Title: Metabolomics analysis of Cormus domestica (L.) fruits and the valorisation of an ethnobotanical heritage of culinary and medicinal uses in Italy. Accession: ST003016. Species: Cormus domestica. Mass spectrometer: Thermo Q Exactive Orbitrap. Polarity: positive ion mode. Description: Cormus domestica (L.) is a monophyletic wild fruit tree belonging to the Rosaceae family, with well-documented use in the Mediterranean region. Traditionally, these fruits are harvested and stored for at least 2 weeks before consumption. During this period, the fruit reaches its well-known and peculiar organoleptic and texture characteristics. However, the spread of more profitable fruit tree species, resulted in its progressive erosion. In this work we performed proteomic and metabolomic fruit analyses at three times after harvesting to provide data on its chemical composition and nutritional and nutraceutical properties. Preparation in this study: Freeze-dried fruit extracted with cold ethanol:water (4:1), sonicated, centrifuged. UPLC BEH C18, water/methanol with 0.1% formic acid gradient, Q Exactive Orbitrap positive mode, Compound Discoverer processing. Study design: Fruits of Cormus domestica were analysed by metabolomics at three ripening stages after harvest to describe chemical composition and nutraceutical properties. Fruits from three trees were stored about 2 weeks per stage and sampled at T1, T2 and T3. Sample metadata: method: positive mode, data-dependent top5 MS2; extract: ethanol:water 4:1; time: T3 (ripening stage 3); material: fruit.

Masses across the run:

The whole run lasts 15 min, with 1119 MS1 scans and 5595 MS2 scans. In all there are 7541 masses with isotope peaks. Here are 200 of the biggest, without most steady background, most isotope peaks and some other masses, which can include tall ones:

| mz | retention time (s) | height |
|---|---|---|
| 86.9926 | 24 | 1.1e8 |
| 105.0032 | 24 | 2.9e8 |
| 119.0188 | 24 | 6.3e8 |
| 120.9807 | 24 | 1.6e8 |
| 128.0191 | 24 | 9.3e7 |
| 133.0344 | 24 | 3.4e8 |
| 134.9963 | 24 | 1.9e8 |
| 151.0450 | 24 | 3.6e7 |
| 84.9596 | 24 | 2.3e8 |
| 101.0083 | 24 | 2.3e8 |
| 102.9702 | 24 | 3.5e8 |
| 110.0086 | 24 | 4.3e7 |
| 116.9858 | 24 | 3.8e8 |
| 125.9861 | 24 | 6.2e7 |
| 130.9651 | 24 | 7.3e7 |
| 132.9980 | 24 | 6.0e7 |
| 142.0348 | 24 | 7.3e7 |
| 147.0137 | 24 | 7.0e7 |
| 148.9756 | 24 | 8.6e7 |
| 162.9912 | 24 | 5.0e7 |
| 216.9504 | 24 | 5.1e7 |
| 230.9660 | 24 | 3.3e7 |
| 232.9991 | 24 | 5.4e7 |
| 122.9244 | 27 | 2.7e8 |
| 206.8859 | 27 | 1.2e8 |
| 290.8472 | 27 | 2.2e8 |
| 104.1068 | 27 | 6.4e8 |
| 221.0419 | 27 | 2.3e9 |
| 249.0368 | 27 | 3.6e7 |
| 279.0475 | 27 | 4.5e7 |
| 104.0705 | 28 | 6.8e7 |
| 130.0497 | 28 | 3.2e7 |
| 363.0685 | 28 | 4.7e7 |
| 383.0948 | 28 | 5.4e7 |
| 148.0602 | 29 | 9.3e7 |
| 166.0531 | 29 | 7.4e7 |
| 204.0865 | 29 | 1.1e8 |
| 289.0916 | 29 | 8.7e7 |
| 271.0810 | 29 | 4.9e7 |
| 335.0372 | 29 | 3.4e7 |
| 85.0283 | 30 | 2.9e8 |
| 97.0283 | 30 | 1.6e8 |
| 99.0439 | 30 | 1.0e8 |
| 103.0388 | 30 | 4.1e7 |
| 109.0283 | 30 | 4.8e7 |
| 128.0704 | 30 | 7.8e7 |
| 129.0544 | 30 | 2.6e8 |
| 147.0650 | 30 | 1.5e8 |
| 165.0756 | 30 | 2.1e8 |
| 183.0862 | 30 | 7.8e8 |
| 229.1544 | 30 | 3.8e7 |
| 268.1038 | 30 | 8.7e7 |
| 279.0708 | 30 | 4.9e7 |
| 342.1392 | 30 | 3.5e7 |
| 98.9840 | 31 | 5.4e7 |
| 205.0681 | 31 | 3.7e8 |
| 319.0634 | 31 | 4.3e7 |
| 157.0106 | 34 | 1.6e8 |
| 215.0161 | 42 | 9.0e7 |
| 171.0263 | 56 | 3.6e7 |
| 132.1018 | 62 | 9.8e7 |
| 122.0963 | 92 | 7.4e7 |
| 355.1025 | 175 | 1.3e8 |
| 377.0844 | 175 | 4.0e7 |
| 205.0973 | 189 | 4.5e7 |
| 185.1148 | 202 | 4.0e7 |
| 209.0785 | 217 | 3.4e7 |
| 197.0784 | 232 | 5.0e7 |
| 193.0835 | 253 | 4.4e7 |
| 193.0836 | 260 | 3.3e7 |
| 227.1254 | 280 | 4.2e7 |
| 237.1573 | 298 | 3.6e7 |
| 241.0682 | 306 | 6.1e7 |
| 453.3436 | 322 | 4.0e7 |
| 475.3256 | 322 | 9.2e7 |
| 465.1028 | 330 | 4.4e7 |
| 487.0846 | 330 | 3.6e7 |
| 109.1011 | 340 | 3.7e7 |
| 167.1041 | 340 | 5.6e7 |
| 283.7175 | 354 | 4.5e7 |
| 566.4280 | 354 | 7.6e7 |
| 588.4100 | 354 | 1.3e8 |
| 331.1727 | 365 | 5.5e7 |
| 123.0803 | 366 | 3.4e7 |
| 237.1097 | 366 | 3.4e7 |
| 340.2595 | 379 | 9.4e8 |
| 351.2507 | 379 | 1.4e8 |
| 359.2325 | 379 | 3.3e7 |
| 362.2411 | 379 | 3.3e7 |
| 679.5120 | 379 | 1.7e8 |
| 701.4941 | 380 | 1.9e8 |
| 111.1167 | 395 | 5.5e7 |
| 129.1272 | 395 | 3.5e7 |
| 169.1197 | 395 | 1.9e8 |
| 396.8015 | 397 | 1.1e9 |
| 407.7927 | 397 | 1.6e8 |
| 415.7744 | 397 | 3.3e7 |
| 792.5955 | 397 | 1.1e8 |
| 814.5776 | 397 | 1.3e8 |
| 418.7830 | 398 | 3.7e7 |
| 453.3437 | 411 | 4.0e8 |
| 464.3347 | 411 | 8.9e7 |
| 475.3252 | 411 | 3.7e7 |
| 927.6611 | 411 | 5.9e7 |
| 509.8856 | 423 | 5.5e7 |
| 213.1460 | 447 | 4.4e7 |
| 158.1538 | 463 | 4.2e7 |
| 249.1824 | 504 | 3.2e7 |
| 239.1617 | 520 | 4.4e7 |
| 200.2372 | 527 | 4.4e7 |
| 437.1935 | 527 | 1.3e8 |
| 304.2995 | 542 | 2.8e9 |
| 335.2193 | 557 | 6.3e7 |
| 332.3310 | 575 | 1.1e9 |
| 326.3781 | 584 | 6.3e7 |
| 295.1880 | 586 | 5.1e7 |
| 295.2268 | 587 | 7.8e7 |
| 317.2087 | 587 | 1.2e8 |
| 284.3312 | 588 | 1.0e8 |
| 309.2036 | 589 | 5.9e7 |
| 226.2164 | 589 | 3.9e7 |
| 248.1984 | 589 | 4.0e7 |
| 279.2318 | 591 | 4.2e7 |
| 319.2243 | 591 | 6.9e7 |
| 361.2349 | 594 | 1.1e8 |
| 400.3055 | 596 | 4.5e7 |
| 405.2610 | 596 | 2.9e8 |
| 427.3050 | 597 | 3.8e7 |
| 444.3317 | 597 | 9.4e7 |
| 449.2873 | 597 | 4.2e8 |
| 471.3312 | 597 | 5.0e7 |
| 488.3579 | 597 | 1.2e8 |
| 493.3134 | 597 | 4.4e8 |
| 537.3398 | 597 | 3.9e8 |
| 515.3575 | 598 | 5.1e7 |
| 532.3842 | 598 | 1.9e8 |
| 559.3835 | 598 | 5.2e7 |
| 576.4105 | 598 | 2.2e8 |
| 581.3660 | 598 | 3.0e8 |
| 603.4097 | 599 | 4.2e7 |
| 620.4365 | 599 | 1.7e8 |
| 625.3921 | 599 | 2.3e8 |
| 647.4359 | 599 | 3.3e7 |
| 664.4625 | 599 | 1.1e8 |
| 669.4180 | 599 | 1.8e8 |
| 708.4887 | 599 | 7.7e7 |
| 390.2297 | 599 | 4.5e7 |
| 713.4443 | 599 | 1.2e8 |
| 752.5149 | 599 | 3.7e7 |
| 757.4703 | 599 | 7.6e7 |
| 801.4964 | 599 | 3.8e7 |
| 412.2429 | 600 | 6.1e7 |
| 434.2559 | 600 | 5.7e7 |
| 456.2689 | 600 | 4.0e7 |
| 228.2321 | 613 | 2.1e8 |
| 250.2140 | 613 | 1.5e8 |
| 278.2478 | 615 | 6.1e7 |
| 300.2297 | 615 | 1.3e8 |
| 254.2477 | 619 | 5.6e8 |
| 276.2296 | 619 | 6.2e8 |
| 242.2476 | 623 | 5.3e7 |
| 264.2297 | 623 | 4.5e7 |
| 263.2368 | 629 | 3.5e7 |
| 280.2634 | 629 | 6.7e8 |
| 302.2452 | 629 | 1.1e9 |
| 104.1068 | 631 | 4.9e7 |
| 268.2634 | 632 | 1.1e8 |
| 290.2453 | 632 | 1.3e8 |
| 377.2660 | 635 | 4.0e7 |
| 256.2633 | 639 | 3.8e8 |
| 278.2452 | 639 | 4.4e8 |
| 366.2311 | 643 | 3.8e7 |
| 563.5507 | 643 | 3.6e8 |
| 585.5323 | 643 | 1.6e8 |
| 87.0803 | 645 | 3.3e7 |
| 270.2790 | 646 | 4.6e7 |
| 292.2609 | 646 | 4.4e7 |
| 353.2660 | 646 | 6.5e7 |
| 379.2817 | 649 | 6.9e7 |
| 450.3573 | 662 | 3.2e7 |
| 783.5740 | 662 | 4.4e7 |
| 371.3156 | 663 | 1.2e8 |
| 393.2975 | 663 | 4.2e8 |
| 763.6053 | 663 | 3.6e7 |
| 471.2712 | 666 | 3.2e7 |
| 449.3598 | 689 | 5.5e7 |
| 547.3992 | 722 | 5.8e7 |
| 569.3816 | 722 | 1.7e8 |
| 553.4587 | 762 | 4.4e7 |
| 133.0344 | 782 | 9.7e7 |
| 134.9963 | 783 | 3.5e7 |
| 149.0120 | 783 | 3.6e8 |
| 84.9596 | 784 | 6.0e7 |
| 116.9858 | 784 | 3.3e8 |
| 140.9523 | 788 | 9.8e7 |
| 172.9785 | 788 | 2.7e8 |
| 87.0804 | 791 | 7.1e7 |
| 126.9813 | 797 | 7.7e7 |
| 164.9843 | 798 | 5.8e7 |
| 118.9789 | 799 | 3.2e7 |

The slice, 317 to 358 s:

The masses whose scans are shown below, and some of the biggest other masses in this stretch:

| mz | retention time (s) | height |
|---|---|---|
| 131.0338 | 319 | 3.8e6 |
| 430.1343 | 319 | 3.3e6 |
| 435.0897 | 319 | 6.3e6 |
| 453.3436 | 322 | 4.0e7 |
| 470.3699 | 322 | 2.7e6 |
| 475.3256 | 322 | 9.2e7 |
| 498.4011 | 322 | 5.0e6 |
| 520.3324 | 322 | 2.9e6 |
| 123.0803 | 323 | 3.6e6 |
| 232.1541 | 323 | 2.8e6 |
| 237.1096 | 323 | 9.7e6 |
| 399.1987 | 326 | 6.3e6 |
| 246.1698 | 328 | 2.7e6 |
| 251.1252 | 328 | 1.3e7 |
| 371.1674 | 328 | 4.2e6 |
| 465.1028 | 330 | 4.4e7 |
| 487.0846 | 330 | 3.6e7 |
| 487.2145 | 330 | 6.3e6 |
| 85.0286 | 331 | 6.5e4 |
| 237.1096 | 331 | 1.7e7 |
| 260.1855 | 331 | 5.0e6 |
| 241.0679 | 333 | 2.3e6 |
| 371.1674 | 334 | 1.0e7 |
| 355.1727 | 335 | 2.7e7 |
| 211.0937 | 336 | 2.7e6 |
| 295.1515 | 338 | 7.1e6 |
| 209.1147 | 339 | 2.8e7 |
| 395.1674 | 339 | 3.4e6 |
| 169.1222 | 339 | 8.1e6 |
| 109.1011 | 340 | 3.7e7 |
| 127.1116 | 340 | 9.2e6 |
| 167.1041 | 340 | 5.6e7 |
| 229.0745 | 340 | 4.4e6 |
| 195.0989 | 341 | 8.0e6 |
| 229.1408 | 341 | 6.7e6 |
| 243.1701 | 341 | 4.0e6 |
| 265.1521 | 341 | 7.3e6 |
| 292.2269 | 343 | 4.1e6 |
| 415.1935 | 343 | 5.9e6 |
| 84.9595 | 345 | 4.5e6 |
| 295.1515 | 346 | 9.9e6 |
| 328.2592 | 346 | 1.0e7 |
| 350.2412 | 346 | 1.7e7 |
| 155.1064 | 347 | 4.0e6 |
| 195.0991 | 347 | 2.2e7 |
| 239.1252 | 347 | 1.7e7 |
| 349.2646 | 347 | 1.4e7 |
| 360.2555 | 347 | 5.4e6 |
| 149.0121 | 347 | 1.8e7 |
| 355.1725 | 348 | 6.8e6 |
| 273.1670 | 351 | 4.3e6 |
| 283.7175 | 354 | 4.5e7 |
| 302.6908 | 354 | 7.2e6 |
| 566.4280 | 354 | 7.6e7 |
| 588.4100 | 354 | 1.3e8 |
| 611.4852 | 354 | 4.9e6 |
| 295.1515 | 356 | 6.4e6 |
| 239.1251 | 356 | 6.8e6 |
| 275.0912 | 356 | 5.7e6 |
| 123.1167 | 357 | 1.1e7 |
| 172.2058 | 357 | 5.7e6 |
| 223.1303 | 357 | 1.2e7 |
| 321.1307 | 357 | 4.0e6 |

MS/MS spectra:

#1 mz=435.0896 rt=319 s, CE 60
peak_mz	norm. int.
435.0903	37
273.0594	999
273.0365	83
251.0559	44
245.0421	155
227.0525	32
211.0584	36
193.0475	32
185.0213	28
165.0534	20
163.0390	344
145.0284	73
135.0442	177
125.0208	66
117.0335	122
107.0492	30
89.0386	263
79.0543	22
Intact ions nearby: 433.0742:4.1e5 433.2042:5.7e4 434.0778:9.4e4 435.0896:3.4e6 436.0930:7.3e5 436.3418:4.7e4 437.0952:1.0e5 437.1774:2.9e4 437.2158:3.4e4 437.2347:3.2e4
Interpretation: C18H20NaO11+; most likely C18H20O11 as [M+Na]+. No structure assigned. Confidence 0.98.
Assigned peaks:
- 89.0386 C7H5+
- 117.0335 C8H5O+
- 125.0208 C4H6NaO3+
- 135.0442 C8H7O2+
- 145.0284 C9H5O2+
- 163.0390 C9H7O3+
- 245.0421 C11H10NaO5+
- 251.0559 C12H11O6+
- 273.0365 C12H10NaO6+
- 435.0903 C18H20NaO11+ precursor

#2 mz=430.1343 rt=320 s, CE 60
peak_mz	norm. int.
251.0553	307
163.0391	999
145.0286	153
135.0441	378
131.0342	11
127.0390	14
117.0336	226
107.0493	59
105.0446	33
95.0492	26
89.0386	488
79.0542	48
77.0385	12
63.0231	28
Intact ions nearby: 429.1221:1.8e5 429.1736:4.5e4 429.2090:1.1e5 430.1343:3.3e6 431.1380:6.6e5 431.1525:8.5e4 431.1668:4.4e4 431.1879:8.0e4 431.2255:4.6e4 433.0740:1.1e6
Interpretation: Appears at about the same time as scan 1, and the two masses fit one molecule, C18H20O11, as [M+Na]+ there and [M+NH4]+ here. So this ion is probably C18H24NO11+.
Assigned peaks:
- 79.0542 C6H7+
- 89.0386 C7H5+
- 107.0493 C7H7O+
- 117.0336 C8H5O+
- 135.0441 C8H7O2+
- 145.0286 C9H5O2+
- 163.0391 C9H7O3+
- 251.0553 C12H11O6+

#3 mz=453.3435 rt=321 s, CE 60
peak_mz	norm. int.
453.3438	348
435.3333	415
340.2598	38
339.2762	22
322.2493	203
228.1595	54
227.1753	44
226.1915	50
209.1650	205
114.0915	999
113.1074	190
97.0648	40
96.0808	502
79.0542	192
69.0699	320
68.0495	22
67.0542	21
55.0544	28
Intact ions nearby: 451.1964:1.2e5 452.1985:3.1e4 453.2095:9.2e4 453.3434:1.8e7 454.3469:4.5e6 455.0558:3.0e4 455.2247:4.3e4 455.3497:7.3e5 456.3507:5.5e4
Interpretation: The ion is C24H45N4O4+. Confidence 0.99. Class: Lactams.
Assigned peaks:
- 69.0699 C5H9+
- 79.0542 C6H7+
- 96.0808 C6H10N+
- 113.1074 C6H13N2+
- 114.0915 C6H12NO+
- 209.1650 C12H21N2O+
- 226.1915 C12H24N3O+
- 227.1753 C12H23N2O2+
- 228.1595 C12H22NO3+
- 322.2493 C18H32N3O2+
- 435.3333 C24H43N4O3+ loss of H2O
- 453.3438 C24H45N4O4+ precursor

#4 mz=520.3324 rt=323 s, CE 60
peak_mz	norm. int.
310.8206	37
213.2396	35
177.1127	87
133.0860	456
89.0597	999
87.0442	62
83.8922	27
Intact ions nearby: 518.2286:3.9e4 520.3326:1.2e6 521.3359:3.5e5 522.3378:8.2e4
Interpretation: C22H46O12, seen as [M+NH4]+; assigned to undecaethylene glycol, OCCOCCOCCOCCOCCOCCOCCOCCOCCOCCOCCO. Confidence 0.95. Class: Organooxygen compounds.
Assigned peaks:
- 87.0442 C4H7O2+
- 89.0597 C4H9O2+ (*CCOCCO)
- 133.0860 C6H13O3+ (*CCOCCOCCO)
- 177.1127 C8H17O4+ (*CCOCCOCCOCCO)
Candidates for C22H46O12 [M+NH4]+, with the chance of each:
- 0.95 undecaethylene glycol, OCCOCCOCCOCCOCCOCCOCCOCCOCCOCCOCCO
- 0.05 not listed

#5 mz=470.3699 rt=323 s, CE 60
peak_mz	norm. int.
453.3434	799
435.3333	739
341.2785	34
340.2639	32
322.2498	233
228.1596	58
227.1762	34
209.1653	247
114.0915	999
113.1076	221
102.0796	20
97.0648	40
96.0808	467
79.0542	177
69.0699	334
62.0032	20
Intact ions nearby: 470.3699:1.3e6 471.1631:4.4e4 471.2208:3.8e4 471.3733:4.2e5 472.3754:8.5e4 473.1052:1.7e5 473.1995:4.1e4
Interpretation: Elutes with scan 3, and together they fit one molecule, C24H44N4O4, as [M+H]+ there and [M+NH4]+ here. Tentatively O=C1CCCCCNC(=O)CCCCCNC(=O)CCCCCNC(=O)CCCCCN1 (C24H44N4O4, [M+NH4]+). Confidence 0.60.
Assigned peaks:
- 69.0699 C5H9+
- 79.0542 C6H7+
- 96.0808 C6H10N+
- 97.0648 C6H9O+
- 113.1076 C6H13N2+
- 114.0915 C6H12NO+
- 209.1653 C12H21N2O+
- 228.1596 C12H22NO3+
- 322.2498 C18H32N3O2+
- 435.3333 C24H43N4O3+ loss of H2O + NH3
- 453.3434 C24H45N4O4+ loss of NH3
Candidates for C24H44N4O4 [M+NH4]+, with the chance of each:
- 0.60 O=C1CCCCCNC(=O)CCCCCNC(=O)CCCCCNC(=O)CCCCCN1
- 0.40 not listed

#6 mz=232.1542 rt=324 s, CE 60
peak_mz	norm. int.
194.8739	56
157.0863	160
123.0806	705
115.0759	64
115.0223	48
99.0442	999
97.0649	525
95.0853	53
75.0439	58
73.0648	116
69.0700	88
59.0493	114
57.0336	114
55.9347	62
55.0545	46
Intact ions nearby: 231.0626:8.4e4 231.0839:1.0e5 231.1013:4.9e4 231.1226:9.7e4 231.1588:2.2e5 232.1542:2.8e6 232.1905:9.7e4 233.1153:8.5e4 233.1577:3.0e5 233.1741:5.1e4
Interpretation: The ion is C11H22NO4+. Confidence 1.00.
Assigned peaks:
- 55.0545 C4H7+
- 57.0336 C3H5O+
- 59.0493 C3H7O+
- 69.0700 C5H9+
- 73.0648 C4H9O+
- 75.0439 C3H7O2+
- 95.0853 C7H11+
- 97.0649 C6H9O+
- 99.0442 C5H7O2+
- 115.0759 C6H11O2+
- 123.0806 C8H11O+
- 157.0863 C8H13O3+ loss of C3H9NO

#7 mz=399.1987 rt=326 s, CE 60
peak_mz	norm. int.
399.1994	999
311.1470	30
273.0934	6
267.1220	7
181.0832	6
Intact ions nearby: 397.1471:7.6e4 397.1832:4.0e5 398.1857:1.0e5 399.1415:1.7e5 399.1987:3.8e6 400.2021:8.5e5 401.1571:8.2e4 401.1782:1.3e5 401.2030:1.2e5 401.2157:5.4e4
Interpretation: Tentative composition C18H32NaO8+. Confidence 0.68.
Assigned peaks:
- 181.0832 C8H14NaO3+
- 311.1470 C14H24NaO6+ loss of C4H8O2
- 399.1994 C18H32NaO8+ precursor

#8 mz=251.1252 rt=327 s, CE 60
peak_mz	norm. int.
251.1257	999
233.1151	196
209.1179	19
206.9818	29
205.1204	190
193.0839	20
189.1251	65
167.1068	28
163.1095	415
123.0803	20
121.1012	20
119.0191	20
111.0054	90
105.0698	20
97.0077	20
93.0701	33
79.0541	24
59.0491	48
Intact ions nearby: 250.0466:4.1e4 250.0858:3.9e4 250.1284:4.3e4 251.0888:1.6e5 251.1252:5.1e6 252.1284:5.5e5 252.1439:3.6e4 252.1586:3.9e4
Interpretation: C12H20NaO4+; most likely C12H20O4 as [M+Na]+. No structure assigned. Confidence 0.91.
Assigned peaks:
- 59.0491 C3H7O+
- 79.0541 C6H7+
- 93.0701 C7H9+
- 105.0698 C8H9+
- 111.0054 C3H4NaO3+
- 121.1012 C9H13+
- 123.0803 C8H11O+
- 163.1095 C9H16NaO+ loss of C3H4O3
- 167.1068 C10H15O2+ loss of C2H5NaO2
- 189.1251 C11H18NaO+ loss of CH2O3
- 193.0839 C9H14NaO3+ loss of C3H6O
- 205.1204 C11H18NaO2+ loss of CH2O2
- 209.1179 C12H17O3+
- 233.1151 C12H18NaO3+ loss of H2O
- 251.1257 C12H20NaO4+ precursor

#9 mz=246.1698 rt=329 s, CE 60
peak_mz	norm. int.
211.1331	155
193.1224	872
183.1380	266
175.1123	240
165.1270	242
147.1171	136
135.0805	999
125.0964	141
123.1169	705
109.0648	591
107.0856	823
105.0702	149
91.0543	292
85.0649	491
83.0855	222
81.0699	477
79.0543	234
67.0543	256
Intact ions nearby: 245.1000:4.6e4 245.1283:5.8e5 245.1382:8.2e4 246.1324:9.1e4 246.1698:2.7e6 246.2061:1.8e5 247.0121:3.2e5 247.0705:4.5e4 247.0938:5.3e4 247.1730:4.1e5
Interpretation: Comes out with scan 8, and together they fit one molecule, C12H20O4, as [M+Na]+ there and [M+NH4]+ here. So this ion is probably C12H24NO4+.
Assigned peaks:
- 67.0543 C5H7+
- 79.0543 C6H7+
- 81.0699 C6H9+
- 83.0855 C6H11+
- 85.0649 C5H9O+
- 91.0543 C7H7+
- 105.0702 C8H9+
- 107.0856 C8H11+
- 109.0648 C7H9O+
- 123.1169 C9H15+
- 125.0964 C8H13O+
- 135.0805 C9H11O+
- 147.1171 C11H15+
- 165.1270 C11H17O+
- 175.1123 C12H15O+
- 183.1380 C11H19O2+ loss of CH5NO2
- 193.1224 C12H17O2+ loss of 2 H2O + NH3
- 211.1331 C12H19O3+ loss of H2O + NH3

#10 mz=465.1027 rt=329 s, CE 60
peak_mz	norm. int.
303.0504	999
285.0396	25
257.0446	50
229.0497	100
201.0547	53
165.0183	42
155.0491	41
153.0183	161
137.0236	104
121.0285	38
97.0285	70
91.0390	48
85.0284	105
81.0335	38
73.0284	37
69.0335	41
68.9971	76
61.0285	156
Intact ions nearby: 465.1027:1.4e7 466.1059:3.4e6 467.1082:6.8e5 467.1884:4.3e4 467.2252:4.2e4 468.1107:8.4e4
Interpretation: C21H20O12, seen as [M+H]+. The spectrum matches Hyperoside, O=c1c(OC2OC(CO)C(O)C(O)C2O)c(-c2ccc(O)c(O)c2)oc2cc(O)cc(O)c12 (MSI level 2). Stereochemistry is not determined.
Assigned peaks:
- 61.0285 C2H5O2+
- 68.9971 C3HO2+
- 69.0335 C4H5O+
- 73.0284 C3H5O2+
- 81.0335 C5H5O+
- 85.0284 C4H5O2+
- 91.0390 C3H7O3+
- 97.0285 C5H5O2+
- 121.0285 C7H5O2+
- 137.0236 C7H5O3+
- 153.0183 C7H5O4+
- 155.0491 C11H7O+
- 165.0183 C8H5O4+
- 201.0547 C12H9O3+
- 229.0497 C13H9O4+
- 257.0446 C14H9O5+
- 285.0396 C15H9O6+
- 303.0504 C15H11O7+

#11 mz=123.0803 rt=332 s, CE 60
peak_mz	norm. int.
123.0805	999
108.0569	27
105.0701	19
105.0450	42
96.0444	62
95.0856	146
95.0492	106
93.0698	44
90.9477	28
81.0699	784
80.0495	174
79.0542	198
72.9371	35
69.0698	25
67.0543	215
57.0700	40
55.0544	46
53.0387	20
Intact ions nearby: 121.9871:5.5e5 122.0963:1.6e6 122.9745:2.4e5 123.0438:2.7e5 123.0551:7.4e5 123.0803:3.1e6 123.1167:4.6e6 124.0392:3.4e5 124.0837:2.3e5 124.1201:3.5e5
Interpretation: C8H11O+; most likely C8H10O as [M+H]+. No structure assigned. Confidence 0.96.
Assigned peaks:
- 55.0544 C4H7+ loss of C4H4O
- 57.0700 C4H9+ loss of C4H2O
- 67.0543 C5H7+ loss of C3H4O
- 79.0542 C6H7+ loss of C2H4O
- 81.0699 C6H9+ loss of C2H2O
- 93.0698 C7H9+ loss of CH2O
- 95.0492 C6H7O+ loss of C2H4
- 95.0856 C7H11+ loss of CO
- 123.0805 C8H11O+ precursor
Candidates for C8H10O [M+H]+, with the chance of each:
- 0.07 4-Ethylphenol, CCc1ccc(O)cc1
- 0.07 1-Phenylethanol, CC(O)c1ccccc1
- 0.04 2-Ethylphenol, CCc1ccccc1O
- 0.03 2-Methylbenzyl alcohol, Cc1ccccc1CO
- 0.79 not listed

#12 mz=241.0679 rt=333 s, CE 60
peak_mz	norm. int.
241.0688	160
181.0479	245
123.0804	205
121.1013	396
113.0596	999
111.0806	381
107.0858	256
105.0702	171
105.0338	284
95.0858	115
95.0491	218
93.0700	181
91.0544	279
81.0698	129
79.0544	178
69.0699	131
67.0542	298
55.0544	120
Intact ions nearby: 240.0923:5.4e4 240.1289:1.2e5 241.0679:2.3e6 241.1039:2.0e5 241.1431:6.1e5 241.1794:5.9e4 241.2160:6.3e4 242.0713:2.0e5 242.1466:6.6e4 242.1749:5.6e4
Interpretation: [M+Na]+ of C9H14O6; a weak lead is triacetin, CC(=O)OCC(COC(C)=O)OC(C)=O or something close to it. A better scan would help confirm this. Confidence 0.56.
Assigned peaks:
- 55.0544 C4H7+
- 67.0542 C5H7+
- 69.0699 C5H9+
- 79.0544 C6H7+
- 81.0698 C6H9+
- 91.0544 C7H7+
- 93.0700 C7H9+
- 95.0491 C6H7O+
- 95.0858 C7H11+
- 105.0338 C7H5O+
- 105.0702 C8H9+
- 111.0806 C7H11O+
- 113.0596 C6H9O2+
- 123.0804 C8H11O+
- 181.0479 C7H10NaO4+ loss of C2H4O2
- 241.0688 C9H14NaO6+ precursor
Candidates for C9H14O6 [M+Na]+, with the chance of each:
- 0.25 triacetin, CC(=O)OCC(COC(C)=O)OC(C)=O
- 0.75 not listed

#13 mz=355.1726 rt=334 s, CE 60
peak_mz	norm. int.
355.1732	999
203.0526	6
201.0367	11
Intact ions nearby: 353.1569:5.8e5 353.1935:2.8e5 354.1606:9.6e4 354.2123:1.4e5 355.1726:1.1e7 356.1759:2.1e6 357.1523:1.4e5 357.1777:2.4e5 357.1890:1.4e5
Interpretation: C16H28NaO7+; most likely C16H28O7 as [M+Na]+. No structure assigned. Confidence 0.96.
Assigned peaks:
- 201.0367 C6H10NaO6+
- 203.0526 C6H12NaO6+
- 355.1732 C16H28NaO7+ precursor

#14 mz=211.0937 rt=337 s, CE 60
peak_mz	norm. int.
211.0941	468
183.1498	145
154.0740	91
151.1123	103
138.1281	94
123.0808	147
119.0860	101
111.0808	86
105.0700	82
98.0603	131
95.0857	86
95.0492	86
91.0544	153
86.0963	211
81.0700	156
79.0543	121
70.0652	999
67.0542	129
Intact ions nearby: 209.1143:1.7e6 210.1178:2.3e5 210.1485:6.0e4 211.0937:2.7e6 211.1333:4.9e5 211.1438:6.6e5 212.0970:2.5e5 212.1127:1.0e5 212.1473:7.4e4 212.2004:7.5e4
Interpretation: Small ions: 111.0808 C7H11O+, 95.0857 C7H11+, 81.0700 C6H9+, 70.0652 C4H8N+, 67.0542 C5H7+. Possible markers: 70.0652 (proline immonium).

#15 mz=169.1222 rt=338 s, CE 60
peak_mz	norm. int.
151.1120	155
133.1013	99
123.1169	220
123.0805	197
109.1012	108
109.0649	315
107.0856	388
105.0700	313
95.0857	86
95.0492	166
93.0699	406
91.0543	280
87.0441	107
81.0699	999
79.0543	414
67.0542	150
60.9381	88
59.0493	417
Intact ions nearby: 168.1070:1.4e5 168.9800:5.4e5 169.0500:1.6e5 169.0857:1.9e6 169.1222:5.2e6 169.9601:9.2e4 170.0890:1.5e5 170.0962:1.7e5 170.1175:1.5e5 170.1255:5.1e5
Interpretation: The ion is C10H17O2+. Confidence 1.00.
Assigned peaks:
- 59.0493 C3H7O+
- 67.0542 C5H7+
- 79.0543 C6H7+ loss of C4H10O2
- 81.0699 C6H9+ loss of C4H8O2
- 87.0441 C4H7O2+ loss of C6H10
- 91.0543 C7H7+
- 93.0699 C7H9+ loss of C3H8O2
- 95.0492 C6H7O+ loss of C4H10O
- 95.0857 C7H11+ loss of C3H6O2
- 105.0700 C8H9+
- 107.0856 C8H11+ loss of C2H6O2
- 109.0649 C7H9O+ loss of C3H8O
- 109.1012 C8H13+ loss of C2H4O2
- 123.0805 C8H11O+ loss of C2H6O
- 123.1169 C9H15+ loss of CH2O2
- 133.1013 C10H13+ loss of 2 H2O
- 151.1120 C10H15O+ loss of H2O

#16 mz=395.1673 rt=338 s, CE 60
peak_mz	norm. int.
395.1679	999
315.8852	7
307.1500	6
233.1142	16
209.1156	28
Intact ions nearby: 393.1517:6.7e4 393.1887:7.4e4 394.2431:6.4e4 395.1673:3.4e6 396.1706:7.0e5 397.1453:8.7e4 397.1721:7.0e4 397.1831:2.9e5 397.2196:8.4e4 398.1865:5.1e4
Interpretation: Tentative composition C18H28NaO8+. Confidence 0.73.
Assigned peaks:
- 209.1156 C10H18NaO3+
- 233.1142 C12H18NaO3+
- 395.1679 C18H28NaO8+ precursor

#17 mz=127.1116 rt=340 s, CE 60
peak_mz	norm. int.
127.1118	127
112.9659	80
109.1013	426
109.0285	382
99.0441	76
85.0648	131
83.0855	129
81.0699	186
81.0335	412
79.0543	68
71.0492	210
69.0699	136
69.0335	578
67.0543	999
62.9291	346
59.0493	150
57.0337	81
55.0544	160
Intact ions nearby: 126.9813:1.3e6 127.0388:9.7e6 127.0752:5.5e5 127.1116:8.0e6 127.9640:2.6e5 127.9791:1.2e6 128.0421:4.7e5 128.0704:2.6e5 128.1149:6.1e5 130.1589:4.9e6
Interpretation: The ion is C8H15O+. Confidence 1.00.
Assigned peaks:
- 55.0544 C4H7+ loss of C4H8O
- 57.0337 C3H5O+ loss of C5H10
- 59.0493 C3H7O+ loss of C5H8
- 67.0543 C5H7+ loss of C3H8O
- 69.0335 C4H5O+ loss of C4H10
- 69.0699 C5H9+ loss of C3H6O
- 71.0492 C4H7O+ loss of C4H8
- 79.0543 C6H7+
- 81.0699 C6H9+ loss of C2H6O
- 83.0855 C6H11+ loss of C2H4O
- 85.0648 C5H9O+ loss of C3H6
- 109.1013 C8H13+ loss of H2O
- 127.1118 C8H15O+ precursor

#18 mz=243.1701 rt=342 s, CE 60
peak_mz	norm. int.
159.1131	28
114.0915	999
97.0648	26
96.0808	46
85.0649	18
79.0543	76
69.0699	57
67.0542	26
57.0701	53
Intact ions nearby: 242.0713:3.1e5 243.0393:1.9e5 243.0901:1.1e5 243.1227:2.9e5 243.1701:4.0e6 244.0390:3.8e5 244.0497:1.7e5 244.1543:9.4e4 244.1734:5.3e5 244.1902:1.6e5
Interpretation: C12H23N2O3+; most likely C12H22N2O3 as [M+H]+. No structure assigned. Confidence 0.87.
Assigned peaks:
- 57.0701 C4H9+
- 69.0699 C5H9+
- 79.0543 C6H7+
- 96.0808 C6H10N+
- 114.0915 C6H12NO+

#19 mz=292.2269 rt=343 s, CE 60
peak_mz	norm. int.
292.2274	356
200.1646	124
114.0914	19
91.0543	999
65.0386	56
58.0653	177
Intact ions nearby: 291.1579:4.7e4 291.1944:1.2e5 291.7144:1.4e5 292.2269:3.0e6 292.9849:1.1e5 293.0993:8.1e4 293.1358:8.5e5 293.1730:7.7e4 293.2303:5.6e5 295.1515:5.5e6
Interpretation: C18H30NO2+; most likely C18H30NO2 as [M]+. No structure assigned. Confidence 0.92.
Assigned peaks:
- 58.0653 C3H8N+
- 65.0386 C5H5+
- 91.0543 C7H7+
- 200.1646 C11H22NO2+ loss of C7H8
- 292.2274 C18H30NO2+ precursor
Candidates for C18H30NO2 [M]+, with the chance of each:
- 0.13 C[N+](C)(CCCCCCCCC(=O)O)Cc1ccccc1 (in silico)
- 0.87 not listed

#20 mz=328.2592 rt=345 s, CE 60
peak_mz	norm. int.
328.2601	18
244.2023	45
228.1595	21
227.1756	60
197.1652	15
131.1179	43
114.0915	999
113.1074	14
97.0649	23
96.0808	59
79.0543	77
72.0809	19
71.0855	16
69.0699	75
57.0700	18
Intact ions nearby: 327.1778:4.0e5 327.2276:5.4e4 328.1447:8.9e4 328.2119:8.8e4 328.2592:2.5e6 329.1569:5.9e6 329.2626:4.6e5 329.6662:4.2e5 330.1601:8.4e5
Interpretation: C17H34N3O3+; most likely C17H33N3O3 as [M+H]+. No structure assigned. Confidence 0.92. Class: Fatty Acyls.
Assigned peaks:
- 69.0699 C5H9+
- 79.0543 C6H7+
- 96.0808 C6H10N+
- 114.0915 C6H12NO+
- 131.1179 C6H15N2O+
- 227.1756 C12H23N2O2+
- 244.2023 C12H26N3O2+ loss of C5H8O
- 328.2601 C17H34N3O3+ precursor
Candidates for C17H33N3O3 [M+H]+, with the chance of each:
- 0.15 CCCCC(=O)NCCCCCC(=O)NCCCCCC(N)=O (in silico)
- 0.85 not listed

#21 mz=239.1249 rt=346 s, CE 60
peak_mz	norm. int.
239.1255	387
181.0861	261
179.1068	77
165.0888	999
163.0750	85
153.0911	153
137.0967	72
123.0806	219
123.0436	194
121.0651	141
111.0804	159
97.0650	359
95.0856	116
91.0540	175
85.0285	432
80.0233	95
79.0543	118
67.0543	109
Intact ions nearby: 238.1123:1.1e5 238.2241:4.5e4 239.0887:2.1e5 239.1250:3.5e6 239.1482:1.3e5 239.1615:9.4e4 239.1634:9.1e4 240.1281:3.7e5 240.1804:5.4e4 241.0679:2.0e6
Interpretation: Tentative composition C11H20NaO4+. This ion alone may not settle the call. Confidence 0.74.
Assigned peaks:
- 67.0543 C5H7+
- 79.0543 C6H7+
- 85.0285 C4H5O2+
- 91.0540 C7H7+
- 95.0856 C7H11+
- 97.0650 C6H9O+
- 111.0804 C7H11O+
- 121.0651 C8H9O+
- 123.0436 C7H7O2+
- 123.0806 C8H11O+
- 137.0967 C9H13O+
- 153.0911 C9H13O2+
- 165.0888 C8H14NaO2+ loss of C3H6O2
- 179.1068 C11H15O2+
- 239.1255 C11H20NaO4+ precursor

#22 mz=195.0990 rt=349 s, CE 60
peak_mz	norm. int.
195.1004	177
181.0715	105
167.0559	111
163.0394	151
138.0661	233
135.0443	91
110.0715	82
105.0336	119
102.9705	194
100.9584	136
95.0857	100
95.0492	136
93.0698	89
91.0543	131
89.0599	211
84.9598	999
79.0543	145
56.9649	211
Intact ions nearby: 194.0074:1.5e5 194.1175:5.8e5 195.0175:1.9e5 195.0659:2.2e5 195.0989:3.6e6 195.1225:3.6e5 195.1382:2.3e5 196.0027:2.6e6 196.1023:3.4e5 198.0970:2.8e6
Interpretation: The ion is C9H16NaO3+. This ion alone may not settle the call. Some main peaks are unassigned, so the spectrum may be mixed.

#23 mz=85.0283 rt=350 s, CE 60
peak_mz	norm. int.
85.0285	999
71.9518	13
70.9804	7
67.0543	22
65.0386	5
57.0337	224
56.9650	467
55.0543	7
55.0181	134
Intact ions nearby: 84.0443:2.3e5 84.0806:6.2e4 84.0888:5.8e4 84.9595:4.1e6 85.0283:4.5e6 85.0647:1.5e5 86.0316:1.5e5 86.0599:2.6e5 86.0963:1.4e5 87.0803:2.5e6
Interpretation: The ion is C4H5O2+.

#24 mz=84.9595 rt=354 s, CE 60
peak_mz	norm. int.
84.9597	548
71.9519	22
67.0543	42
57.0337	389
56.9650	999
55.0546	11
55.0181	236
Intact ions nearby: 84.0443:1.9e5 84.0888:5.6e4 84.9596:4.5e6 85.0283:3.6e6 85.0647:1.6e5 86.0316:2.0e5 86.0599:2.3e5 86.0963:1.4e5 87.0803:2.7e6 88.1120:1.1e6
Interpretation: Reads as inorganic or metal-containing ion. Confidence 0.80.

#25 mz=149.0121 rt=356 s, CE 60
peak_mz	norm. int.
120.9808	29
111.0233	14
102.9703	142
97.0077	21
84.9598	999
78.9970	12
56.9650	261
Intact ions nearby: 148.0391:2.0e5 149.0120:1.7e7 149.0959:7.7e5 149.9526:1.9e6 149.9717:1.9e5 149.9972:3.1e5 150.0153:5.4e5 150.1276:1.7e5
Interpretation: Likely calcium adduct ion: CaC3H9O4+. Confidence 0.96.

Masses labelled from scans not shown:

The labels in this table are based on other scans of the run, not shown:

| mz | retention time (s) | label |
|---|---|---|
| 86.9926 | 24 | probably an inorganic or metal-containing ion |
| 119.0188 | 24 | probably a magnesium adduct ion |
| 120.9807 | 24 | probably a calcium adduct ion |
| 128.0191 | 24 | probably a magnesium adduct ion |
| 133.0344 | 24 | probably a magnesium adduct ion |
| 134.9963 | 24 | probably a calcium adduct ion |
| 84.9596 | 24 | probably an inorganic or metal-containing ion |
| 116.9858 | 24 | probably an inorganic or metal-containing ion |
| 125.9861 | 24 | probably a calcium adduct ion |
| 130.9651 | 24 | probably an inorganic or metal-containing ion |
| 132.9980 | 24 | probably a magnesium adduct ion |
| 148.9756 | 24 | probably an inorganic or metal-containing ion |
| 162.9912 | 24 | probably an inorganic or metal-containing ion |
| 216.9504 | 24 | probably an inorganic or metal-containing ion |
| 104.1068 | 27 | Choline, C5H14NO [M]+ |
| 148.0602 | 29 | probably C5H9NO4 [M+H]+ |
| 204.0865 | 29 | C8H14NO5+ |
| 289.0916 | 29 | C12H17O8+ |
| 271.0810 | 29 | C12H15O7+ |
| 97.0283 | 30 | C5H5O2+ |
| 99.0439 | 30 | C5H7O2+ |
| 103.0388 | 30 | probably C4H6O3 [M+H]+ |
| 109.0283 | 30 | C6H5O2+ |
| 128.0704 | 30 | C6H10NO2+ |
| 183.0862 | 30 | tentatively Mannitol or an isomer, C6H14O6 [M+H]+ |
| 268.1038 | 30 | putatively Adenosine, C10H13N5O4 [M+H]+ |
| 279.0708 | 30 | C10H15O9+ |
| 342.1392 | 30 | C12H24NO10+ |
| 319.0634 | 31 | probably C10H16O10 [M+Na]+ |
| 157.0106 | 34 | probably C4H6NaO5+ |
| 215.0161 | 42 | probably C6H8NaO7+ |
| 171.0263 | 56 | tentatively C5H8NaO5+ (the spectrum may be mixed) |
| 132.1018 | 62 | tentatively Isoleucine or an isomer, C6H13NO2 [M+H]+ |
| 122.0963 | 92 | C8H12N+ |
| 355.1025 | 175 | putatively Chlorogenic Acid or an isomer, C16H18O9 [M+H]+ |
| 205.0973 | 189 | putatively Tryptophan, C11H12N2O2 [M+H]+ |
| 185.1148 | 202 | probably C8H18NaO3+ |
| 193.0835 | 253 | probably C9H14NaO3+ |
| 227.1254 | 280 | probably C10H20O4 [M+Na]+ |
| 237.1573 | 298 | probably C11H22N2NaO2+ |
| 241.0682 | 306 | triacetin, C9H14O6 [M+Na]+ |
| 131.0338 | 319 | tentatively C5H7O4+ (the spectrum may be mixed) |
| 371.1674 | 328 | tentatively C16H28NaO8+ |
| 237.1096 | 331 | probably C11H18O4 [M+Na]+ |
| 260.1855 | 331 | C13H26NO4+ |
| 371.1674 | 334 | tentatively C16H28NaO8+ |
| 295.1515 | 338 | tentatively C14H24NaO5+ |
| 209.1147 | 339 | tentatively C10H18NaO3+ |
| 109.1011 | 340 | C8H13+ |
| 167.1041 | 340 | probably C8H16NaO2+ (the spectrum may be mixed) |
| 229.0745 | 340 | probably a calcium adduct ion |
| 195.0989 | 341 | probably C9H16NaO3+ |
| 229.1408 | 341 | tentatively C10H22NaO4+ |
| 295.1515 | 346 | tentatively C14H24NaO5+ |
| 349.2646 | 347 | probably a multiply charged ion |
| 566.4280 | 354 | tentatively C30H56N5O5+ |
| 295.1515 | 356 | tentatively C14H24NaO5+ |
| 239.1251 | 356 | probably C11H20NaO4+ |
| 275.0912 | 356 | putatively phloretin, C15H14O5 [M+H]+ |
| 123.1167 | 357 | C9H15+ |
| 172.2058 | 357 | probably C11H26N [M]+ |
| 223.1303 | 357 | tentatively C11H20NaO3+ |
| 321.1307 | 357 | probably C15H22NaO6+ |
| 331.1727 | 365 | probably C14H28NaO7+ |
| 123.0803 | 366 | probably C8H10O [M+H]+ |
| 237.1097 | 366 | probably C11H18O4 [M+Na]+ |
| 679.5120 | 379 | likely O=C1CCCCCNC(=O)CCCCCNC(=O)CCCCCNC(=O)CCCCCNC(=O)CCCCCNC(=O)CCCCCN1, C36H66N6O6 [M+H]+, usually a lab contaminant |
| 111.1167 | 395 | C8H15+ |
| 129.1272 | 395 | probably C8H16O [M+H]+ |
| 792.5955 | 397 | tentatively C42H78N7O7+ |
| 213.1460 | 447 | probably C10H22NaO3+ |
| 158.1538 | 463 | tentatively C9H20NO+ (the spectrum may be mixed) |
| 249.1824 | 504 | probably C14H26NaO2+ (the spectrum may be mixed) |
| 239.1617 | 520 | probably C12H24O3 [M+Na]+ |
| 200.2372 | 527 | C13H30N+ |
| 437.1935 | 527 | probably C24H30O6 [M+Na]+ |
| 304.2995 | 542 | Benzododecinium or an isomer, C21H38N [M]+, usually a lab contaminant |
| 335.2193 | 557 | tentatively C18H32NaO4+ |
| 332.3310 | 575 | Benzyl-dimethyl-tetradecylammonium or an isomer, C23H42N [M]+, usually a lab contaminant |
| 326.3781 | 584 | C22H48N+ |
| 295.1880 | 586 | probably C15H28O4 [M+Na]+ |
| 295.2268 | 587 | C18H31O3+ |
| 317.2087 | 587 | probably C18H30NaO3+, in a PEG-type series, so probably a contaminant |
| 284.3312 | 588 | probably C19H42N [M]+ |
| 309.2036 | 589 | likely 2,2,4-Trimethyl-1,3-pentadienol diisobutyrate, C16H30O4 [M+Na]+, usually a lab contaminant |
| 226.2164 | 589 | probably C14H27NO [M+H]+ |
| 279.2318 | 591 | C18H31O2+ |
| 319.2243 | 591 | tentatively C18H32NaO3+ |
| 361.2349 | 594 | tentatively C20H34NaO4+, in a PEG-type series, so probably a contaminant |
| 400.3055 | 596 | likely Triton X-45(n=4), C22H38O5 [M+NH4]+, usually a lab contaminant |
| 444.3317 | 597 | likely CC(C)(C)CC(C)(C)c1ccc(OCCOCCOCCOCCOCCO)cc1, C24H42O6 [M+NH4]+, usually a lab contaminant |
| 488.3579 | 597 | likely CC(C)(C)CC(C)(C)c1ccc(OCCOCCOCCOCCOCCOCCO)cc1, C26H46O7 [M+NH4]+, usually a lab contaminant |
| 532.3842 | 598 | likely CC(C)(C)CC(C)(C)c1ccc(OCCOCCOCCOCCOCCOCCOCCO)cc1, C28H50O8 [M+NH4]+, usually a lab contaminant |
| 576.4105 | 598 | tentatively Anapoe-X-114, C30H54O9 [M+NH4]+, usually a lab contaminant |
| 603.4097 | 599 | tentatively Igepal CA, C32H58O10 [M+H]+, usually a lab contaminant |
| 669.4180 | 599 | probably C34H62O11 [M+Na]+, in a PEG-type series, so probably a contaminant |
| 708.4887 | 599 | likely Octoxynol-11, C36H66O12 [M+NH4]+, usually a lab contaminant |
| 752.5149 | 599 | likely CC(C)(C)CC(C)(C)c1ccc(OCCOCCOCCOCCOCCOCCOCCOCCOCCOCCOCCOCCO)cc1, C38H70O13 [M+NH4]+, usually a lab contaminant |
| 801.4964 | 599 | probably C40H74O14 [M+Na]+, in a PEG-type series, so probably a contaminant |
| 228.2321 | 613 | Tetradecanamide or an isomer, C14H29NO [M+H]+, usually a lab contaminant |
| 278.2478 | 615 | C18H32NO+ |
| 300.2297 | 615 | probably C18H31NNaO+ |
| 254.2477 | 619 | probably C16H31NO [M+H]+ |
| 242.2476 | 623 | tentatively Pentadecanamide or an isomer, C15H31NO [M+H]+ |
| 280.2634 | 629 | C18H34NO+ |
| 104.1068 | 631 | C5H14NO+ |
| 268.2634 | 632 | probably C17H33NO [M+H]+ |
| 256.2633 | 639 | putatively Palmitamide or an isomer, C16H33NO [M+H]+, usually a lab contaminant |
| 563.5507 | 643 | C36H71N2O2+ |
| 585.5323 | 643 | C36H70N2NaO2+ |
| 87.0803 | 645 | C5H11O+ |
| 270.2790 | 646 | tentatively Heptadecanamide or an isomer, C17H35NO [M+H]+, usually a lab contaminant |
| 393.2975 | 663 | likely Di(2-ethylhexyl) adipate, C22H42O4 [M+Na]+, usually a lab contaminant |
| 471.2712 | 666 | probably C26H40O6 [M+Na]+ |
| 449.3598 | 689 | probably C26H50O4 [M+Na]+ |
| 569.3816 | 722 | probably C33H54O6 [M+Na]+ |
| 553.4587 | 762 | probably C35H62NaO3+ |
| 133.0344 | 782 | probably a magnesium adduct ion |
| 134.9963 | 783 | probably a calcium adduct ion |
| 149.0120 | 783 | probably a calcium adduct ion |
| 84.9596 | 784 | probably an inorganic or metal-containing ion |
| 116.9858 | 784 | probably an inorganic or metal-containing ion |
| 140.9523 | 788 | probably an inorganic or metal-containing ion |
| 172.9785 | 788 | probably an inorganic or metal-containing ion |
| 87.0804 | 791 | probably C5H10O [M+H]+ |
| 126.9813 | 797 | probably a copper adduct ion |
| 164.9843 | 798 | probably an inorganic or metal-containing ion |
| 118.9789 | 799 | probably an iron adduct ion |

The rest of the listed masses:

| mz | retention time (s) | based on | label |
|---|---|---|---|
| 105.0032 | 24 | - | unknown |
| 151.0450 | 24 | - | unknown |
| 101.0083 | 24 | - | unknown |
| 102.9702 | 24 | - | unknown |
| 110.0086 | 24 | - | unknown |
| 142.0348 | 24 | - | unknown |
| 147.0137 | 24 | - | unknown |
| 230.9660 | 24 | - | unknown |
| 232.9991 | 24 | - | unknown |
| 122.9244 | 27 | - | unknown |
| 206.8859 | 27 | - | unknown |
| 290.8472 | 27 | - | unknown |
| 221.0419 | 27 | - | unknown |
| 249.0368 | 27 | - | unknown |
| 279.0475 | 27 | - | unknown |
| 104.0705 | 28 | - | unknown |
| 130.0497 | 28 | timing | probably [M+H-H2O]+ of the molecule that gives 148.0602 (C5H9NO4) |
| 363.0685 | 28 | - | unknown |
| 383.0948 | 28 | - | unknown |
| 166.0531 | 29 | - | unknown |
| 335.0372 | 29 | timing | probably [M+K]+ of the molecule that gives 319.0634 (C10H16O10) |
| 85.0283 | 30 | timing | probably [M+H-H2O]+ of the molecule that gives 103.0388 (C4H6O3) |
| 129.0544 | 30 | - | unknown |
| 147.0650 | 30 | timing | probably [M+H-2H2O]+ of the molecule that gives 183.0862 (tentatively Mannitol or an isomer) |
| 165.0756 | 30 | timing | probably [M+H-H2O]+ of the molecule that gives 183.0862 (tentatively Mannitol or an isomer) |
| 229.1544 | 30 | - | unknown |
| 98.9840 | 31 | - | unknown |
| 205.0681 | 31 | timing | probably [M+Na]+ of the molecule that gives 183.0862 (tentatively Mannitol or an isomer) |
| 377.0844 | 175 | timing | probably [M+Na]+ of the molecule that gives 355.1025 (putatively Chlorogenic Acid or an isomer) |
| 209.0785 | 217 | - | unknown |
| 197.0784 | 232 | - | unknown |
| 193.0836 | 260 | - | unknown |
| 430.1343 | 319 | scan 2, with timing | probably [M+NH4]+ of the molecule that gives 435.0897 (C18H20O11) |
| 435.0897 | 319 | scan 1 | probably C18H20O11 [M+Na]+ |
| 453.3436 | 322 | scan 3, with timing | probably [M+H]+ of the molecule that gives 470.3699 (tentatively O=C1CCCCCNC(=O)CCCCCNC(=O)CCCCCNC(=O)CCCCCN1), usually a lab contaminant |
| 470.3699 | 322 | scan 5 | tentatively O=C1CCCCCNC(=O)CCCCCNC(=O)CCCCCNC(=O)CCCCCN1, C24H44N4O4 [M+NH4]+, usually a lab contaminant |
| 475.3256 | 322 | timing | probably [M+Na]+ of the molecule that gives 470.3699 (tentatively O=C1CCCCCNC(=O)CCCCCNC(=O)CCCCCNC(=O)CCCCCN1), usually a lab contaminant |
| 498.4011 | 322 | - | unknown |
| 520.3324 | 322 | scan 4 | undecaethylene glycol, C22H46O12 [M+NH4]+, usually a lab contaminant |
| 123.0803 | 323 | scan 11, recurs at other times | probably C8H10O [M+H]+ (perhaps background, or a peak's tail) |
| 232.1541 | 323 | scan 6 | C11H22NO4+ |
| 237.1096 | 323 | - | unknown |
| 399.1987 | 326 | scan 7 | tentatively C18H32NaO8+ |
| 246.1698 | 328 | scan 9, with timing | probably [M+NH4]+ of the molecule that gives 251.1252 (C12H20O4) |
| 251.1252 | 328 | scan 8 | probably C12H20O4 [M+Na]+ |
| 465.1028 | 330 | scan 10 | putatively Hyperoside or an isomer, C21H20O12 [M+H]+ |
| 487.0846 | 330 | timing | probably [M+Na]+ of the molecule that gives 465.1028 (putatively Hyperoside or an isomer) |
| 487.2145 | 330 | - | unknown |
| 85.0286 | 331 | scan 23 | probably C4H5O2+ |
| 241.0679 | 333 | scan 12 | tentatively triacetin or an isomer, C9H14O6 [M+Na]+ |
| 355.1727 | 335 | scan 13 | probably C16H28O7 [M+Na]+ |
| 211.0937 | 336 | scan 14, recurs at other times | unknown (perhaps background, or a peak's tail) |
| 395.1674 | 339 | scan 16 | tentatively C18H28NaO8+ |
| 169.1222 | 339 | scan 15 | C10H17O2+ |
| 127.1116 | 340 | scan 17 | C8H15O+ |
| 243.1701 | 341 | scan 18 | probably C12H22N2O3 [M+H]+ |
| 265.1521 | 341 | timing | probably [M+Na]+ of the molecule that gives 243.1701 (C12H22N2O3) |
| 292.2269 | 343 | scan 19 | probably C18H30NO2 [M]+ |
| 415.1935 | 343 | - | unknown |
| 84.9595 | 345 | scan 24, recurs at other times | probably an inorganic or metal-containing ion (perhaps background, or a peak's tail) |
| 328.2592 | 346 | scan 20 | probably C17H33N3O3 [M+H]+ |
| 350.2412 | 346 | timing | probably [M+Na]+ of the molecule that gives 328.2592 (C17H33N3O3) |
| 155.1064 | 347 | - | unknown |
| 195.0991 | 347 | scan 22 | probably C9H16NaO3+ (the spectrum may be mixed) |
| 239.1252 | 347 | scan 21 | tentatively C11H20NaO4+ |
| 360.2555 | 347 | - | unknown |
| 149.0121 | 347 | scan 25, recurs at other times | probably a calcium adduct ion (perhaps background, or a peak's tail) |
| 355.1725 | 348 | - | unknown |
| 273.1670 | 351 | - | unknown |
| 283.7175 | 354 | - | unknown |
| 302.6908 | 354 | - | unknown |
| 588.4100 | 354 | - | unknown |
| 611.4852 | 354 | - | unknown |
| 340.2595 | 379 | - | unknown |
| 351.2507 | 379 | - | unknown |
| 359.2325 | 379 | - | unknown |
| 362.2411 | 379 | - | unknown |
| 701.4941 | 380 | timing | probably [M+Na]+ of the molecule that gives 679.5120 (C36H66N6O6), usually a lab contaminant |
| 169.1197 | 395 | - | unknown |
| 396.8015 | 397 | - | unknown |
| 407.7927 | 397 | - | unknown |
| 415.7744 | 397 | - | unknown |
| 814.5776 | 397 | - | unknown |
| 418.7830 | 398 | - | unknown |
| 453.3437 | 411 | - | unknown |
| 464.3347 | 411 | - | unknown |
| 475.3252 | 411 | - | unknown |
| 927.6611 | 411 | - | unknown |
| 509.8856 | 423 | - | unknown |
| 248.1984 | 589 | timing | probably [M+Na]+ of the molecule that gives 226.2164 (C14H27NO) |
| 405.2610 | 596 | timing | probably [M+Na]+ of the molecule that gives 400.3055 (likely Triton X-45(n=4)), usually a lab contaminant |
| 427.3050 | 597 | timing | probably [M+H]+ of the molecule that gives 444.3317 (likely CC(C)(C)CC(C)(C)c1ccc(OCCOCCOCCOCCOCCO)cc1), usually a lab contaminant |
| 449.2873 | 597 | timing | probably [M+Na]+ of the molecule that gives 444.3317 (likely CC(C)(C)CC(C)(C)c1ccc(OCCOCCOCCOCCOCCO)cc1), usually a lab contaminant |
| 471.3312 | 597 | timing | probably [M+H]+ of the molecule that gives 488.3579 (C26H46O7), usually a lab contaminant |
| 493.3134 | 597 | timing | probably [M+Na]+ of the molecule that gives 488.3579 (C26H46O7), usually a lab contaminant |
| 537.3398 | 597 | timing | probably [M+Na]+ of the molecule that gives 532.3842 (C28H50O8), usually a lab contaminant |
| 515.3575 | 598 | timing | probably [M+H]+ of the molecule that gives 532.3842 (C28H50O8), usually a lab contaminant |
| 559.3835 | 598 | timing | probably [M+H]+ of the molecule that gives 576.4105 (tentatively Anapoe-X-114), usually a lab contaminant |
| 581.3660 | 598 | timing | probably [M+Na]+ of the molecule that gives 576.4105 (tentatively Anapoe-X-114), usually a lab contaminant |
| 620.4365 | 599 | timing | probably [M+NH4]+ of the molecule that gives 603.4097 (tentatively Igepal CA), usually a lab contaminant |
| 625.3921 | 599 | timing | probably [M+Na]+ of the molecule that gives 603.4097 (tentatively Igepal CA), usually a lab contaminant |
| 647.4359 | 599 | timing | probably [M+H]+ of the molecule that gives 669.4180 (C34H62O11), in a PEG-type series, so probably a contaminant |
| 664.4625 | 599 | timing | probably [M+NH4]+ of the molecule that gives 669.4180 (C34H62O11), in a PEG-type series, so probably a contaminant |
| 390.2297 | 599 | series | probably an ethoxylated polymer, one of a series 44.026 Da apart in neutral mass |
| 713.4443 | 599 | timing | probably [M+Na]+ of the molecule that gives 708.4887 (likely Octoxynol-11), usually a lab contaminant |
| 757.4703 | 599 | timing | probably [M+Na]+ of the molecule that gives 752.5149 (C38H70O13), usually a lab contaminant |
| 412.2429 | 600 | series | probably an ethoxylated polymer, one of a series 44.026 Da apart in neutral mass |
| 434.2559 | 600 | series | probably an ethoxylated polymer, one of a series 44.026 Da apart in neutral mass |
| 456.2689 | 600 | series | probably an ethoxylated polymer, one of a series 44.026 Da apart in neutral mass |
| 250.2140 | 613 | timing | probably [M+Na]+ of the molecule that gives 228.2321 (Tetradecanamide or an isomer), usually a lab contaminant |
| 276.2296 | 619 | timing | probably [M+Na]+ of the molecule that gives 254.2477 (C16H31NO) |
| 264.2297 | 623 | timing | probably [M+Na]+ of the molecule that gives 242.2476 (tentatively Pentadecanamide or an isomer) |
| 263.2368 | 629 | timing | probably [M+H-NH3]+ of the molecule that gives 280.2634 (C18H33NO) |
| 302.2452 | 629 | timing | probably [M+Na]+ of the molecule that gives 280.2634 (C18H33NO) |
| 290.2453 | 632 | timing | probably [M+Na]+ of the molecule that gives 268.2634 (C17H33NO) |
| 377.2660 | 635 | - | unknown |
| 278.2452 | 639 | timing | probably [M+Na]+ of the molecule that gives 256.2633 (putatively Palmitamide or an isomer), usually a lab contaminant |
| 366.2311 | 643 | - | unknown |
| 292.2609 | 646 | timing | probably [M+Na]+ of the molecule that gives 270.2790 (tentatively Heptadecanamide or an isomer), usually a lab contaminant |
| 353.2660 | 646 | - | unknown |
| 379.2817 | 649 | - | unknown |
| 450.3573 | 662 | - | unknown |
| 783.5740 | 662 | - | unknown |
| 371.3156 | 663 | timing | probably [M+H]+ of the molecule that gives 393.2975 (likely Di(2-ethylhexyl) adipate), usually a lab contaminant |
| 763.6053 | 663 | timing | probably [2M+Na]+ of the molecule that gives 393.2975 (likely Di(2-ethylhexyl) adipate), usually a lab contaminant |
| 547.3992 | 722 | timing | probably [M+H]+ of the molecule that gives 569.3816 (C33H54O6) |

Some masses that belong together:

- At 29 s, 2 masses probably come from one molecule, C5H9NO4: 148.0602 [M+H]+ and 130.0497 [M+H-H2O]+.
- At 30 s, 4 masses probably come from one molecule, tentatively Mannitol or an isomer (C6H14O6): 183.0862 [M+H]+, 205.0681 [M+Na]+, 165.0756 [M+H-H2O]+ and 147.0650 [M+H-2H2O]+.
- At 30 s, 2 masses probably come from one molecule, C4H6O3: 103.0388 [M+H]+ and 85.0283 [M+H-H2O]+.
- At 31 s, 2 masses probably come from one molecule, C10H16O10: 319.0634 [M+Na]+ and 335.0372 [M+K]+.
- At 175 s, 2 masses probably come from one molecule, putatively Chlorogenic Acid or an isomer (C16H18O9): 355.1025 [M+H]+ and 377.0844 [M+Na]+.
- At 319 s, 2 masses probably come from one molecule, C18H20O11: 435.0897 [M+Na]+ and 430.1343 [M+NH4]+.
- At 322 s, 3 masses probably come from one molecule, tentatively O=C1CCCCCNC(=O)CCCCCNC(=O)CCCCCNC(=O)CCCCCN1 (C24H44N4O4), usually a lab contaminant: 470.3699 [M+NH4]+, 453.3436 [M+H]+ and 475.3256 [M+Na]+.
- At 328 s, 2 masses probably come from one molecule, C12H20O4: 251.1252 [M+Na]+ and 246.1698 [M+NH4]+.
- At 330 s, 2 masses probably come from one molecule, putatively Hyperoside or an isomer (C21H20O12): 465.1028 [M+H]+ and 487.0846 [M+Na]+.
- At 341 s, 2 masses probably come from one molecule, C12H22N2O3: 243.1701 [M+H]+ and 265.1521 [M+Na]+.
- At 346 s, 2 masses probably come from one molecule, C17H33N3O3: 328.2592 [M+H]+ and 350.2412 [M+Na]+.
- At 379 s, 2 masses probably come from one molecule, likely O=C1CCCCCNC(=O)CCCCCNC(=O)CCCCCNC(=O)CCCCCNC(=O)CCCCCNC(=O)CCCCCN1 (C36H66N6O6), usually a lab contaminant: 679.5120 [M+H]+ and 701.4941 [M+Na]+.
- At 589 s, 2 masses probably come from one molecule, C14H27NO: 226.2164 [M+H]+ and 248.1984 [M+Na]+.
- At 596 s, 2 masses probably come from one molecule, likely Triton X-45(n=4) (C22H38O5), usually a lab contaminant: 400.3055 [M+NH4]+ and 405.2610 [M+Na]+.
- At 597 s, 3 masses probably come from one molecule, likely CC(C)(C)CC(C)(C)c1ccc(OCCOCCOCCOCCOCCO)cc1 (C24H42O6), usually a lab contaminant: 444.3317 [M+NH4]+, 427.3050 [M+H]+ and 449.2873 [M+Na]+.
- At 597 s, 3 masses probably come from one molecule, likely CC(C)(C)CC(C)(C)c1ccc(OCCOCCOCCOCCOCCOCCO)cc1 (C26H46O7), usually a lab contaminant: 488.3579 [M+NH4]+, 471.3312 [M+H]+ and 493.3134 [M+Na]+.
- At 598 s, 3 masses probably come from one molecule, likely CC(C)(C)CC(C)(C)c1ccc(OCCOCCOCCOCCOCCOCCOCCO)cc1 (C28H50O8), usually a lab contaminant: 532.3842 [M+NH4]+, 515.3575 [M+H]+ and 537.3398 [M+Na]+.
- At 598 s, 3 masses probably come from one molecule, tentatively Anapoe-X-114 (C30H54O9), usually a lab contaminant: 576.4105 [M+NH4]+, 559.3835 [M+H]+ and 581.3660 [M+Na]+.
- At 599 s, 2 masses probably come from one molecule, likely Octoxynol-11 (C36H66O12), usually a lab contaminant: 708.4887 [M+NH4]+ and 713.4443 [M+Na]+.
- At 599 s, 3 masses probably come from one molecule, tentatively Igepal CA (C32H58O10), usually a lab contaminant: 603.4097 [M+H]+, 625.3921 [M+Na]+ and 620.4365 [M+NH4]+.
- At 599 s, 3 masses probably come from one molecule, C34H62O11, in a PEG-type series, so probably a contaminant: 669.4180 [M+Na]+, 647.4359 [M+H]+ and 664.4625 [M+NH4]+.
- At 599 s, 2 masses probably come from one molecule, likely CC(C)(C)CC(C)(C)c1ccc(OCCOCCOCCOCCOCCOCCOCCOCCOCCOCCOCCOCCO)cc1 (C38H70O13), usually a lab contaminant: 752.5149 [M+NH4]+ and 757.4703 [M+Na]+.
- At 613 s, 2 masses probably come from one molecule, Tetradecanamide or an isomer (C14H29NO), usually a lab contaminant: 228.2321 [M+H]+ and 250.2140 [M+Na]+.
- At 619 s, 2 masses probably come from one molecule, C16H31NO: 254.2477 [M+H]+ and 276.2296 [M+Na]+.
- At 623 s, 2 masses probably come from one molecule, tentatively Pentadecanamide or an isomer (C15H31NO): 242.2476 [M+H]+ and 264.2297 [M+Na]+.
- At 629 s, 3 masses probably come from one molecule, C18H33NO: 280.2634 [M+H]+, 302.2452 [M+Na]+ and 263.2368 [M+H-NH3]+.
- At 632 s, 2 masses probably come from one molecule, C17H33NO: 268.2634 [M+H]+ and 290.2453 [M+Na]+.
- At 639 s, 2 masses probably come from one molecule, putatively Palmitamide or an isomer (C16H33NO), usually a lab contaminant: 256.2633 [M+H]+ and 278.2452 [M+Na]+.
- At 646 s, 2 masses probably come from one molecule, tentatively Heptadecanamide or an isomer (C17H35NO), usually a lab contaminant: 270.2790 [M+H]+ and 292.2609 [M+Na]+.
- At 663 s, 3 masses probably come from one molecule, likely Di(2-ethylhexyl) adipate (C22H42O4), usually a lab contaminant: 393.2975 [M+Na]+, 371.3156 [M+H]+ and 763.6053 [2M+Na]+.
- At 722 s, 2 masses probably come from one molecule, C33H54O6: 569.3816 [M+Na]+ and 547.3992 [M+H]+.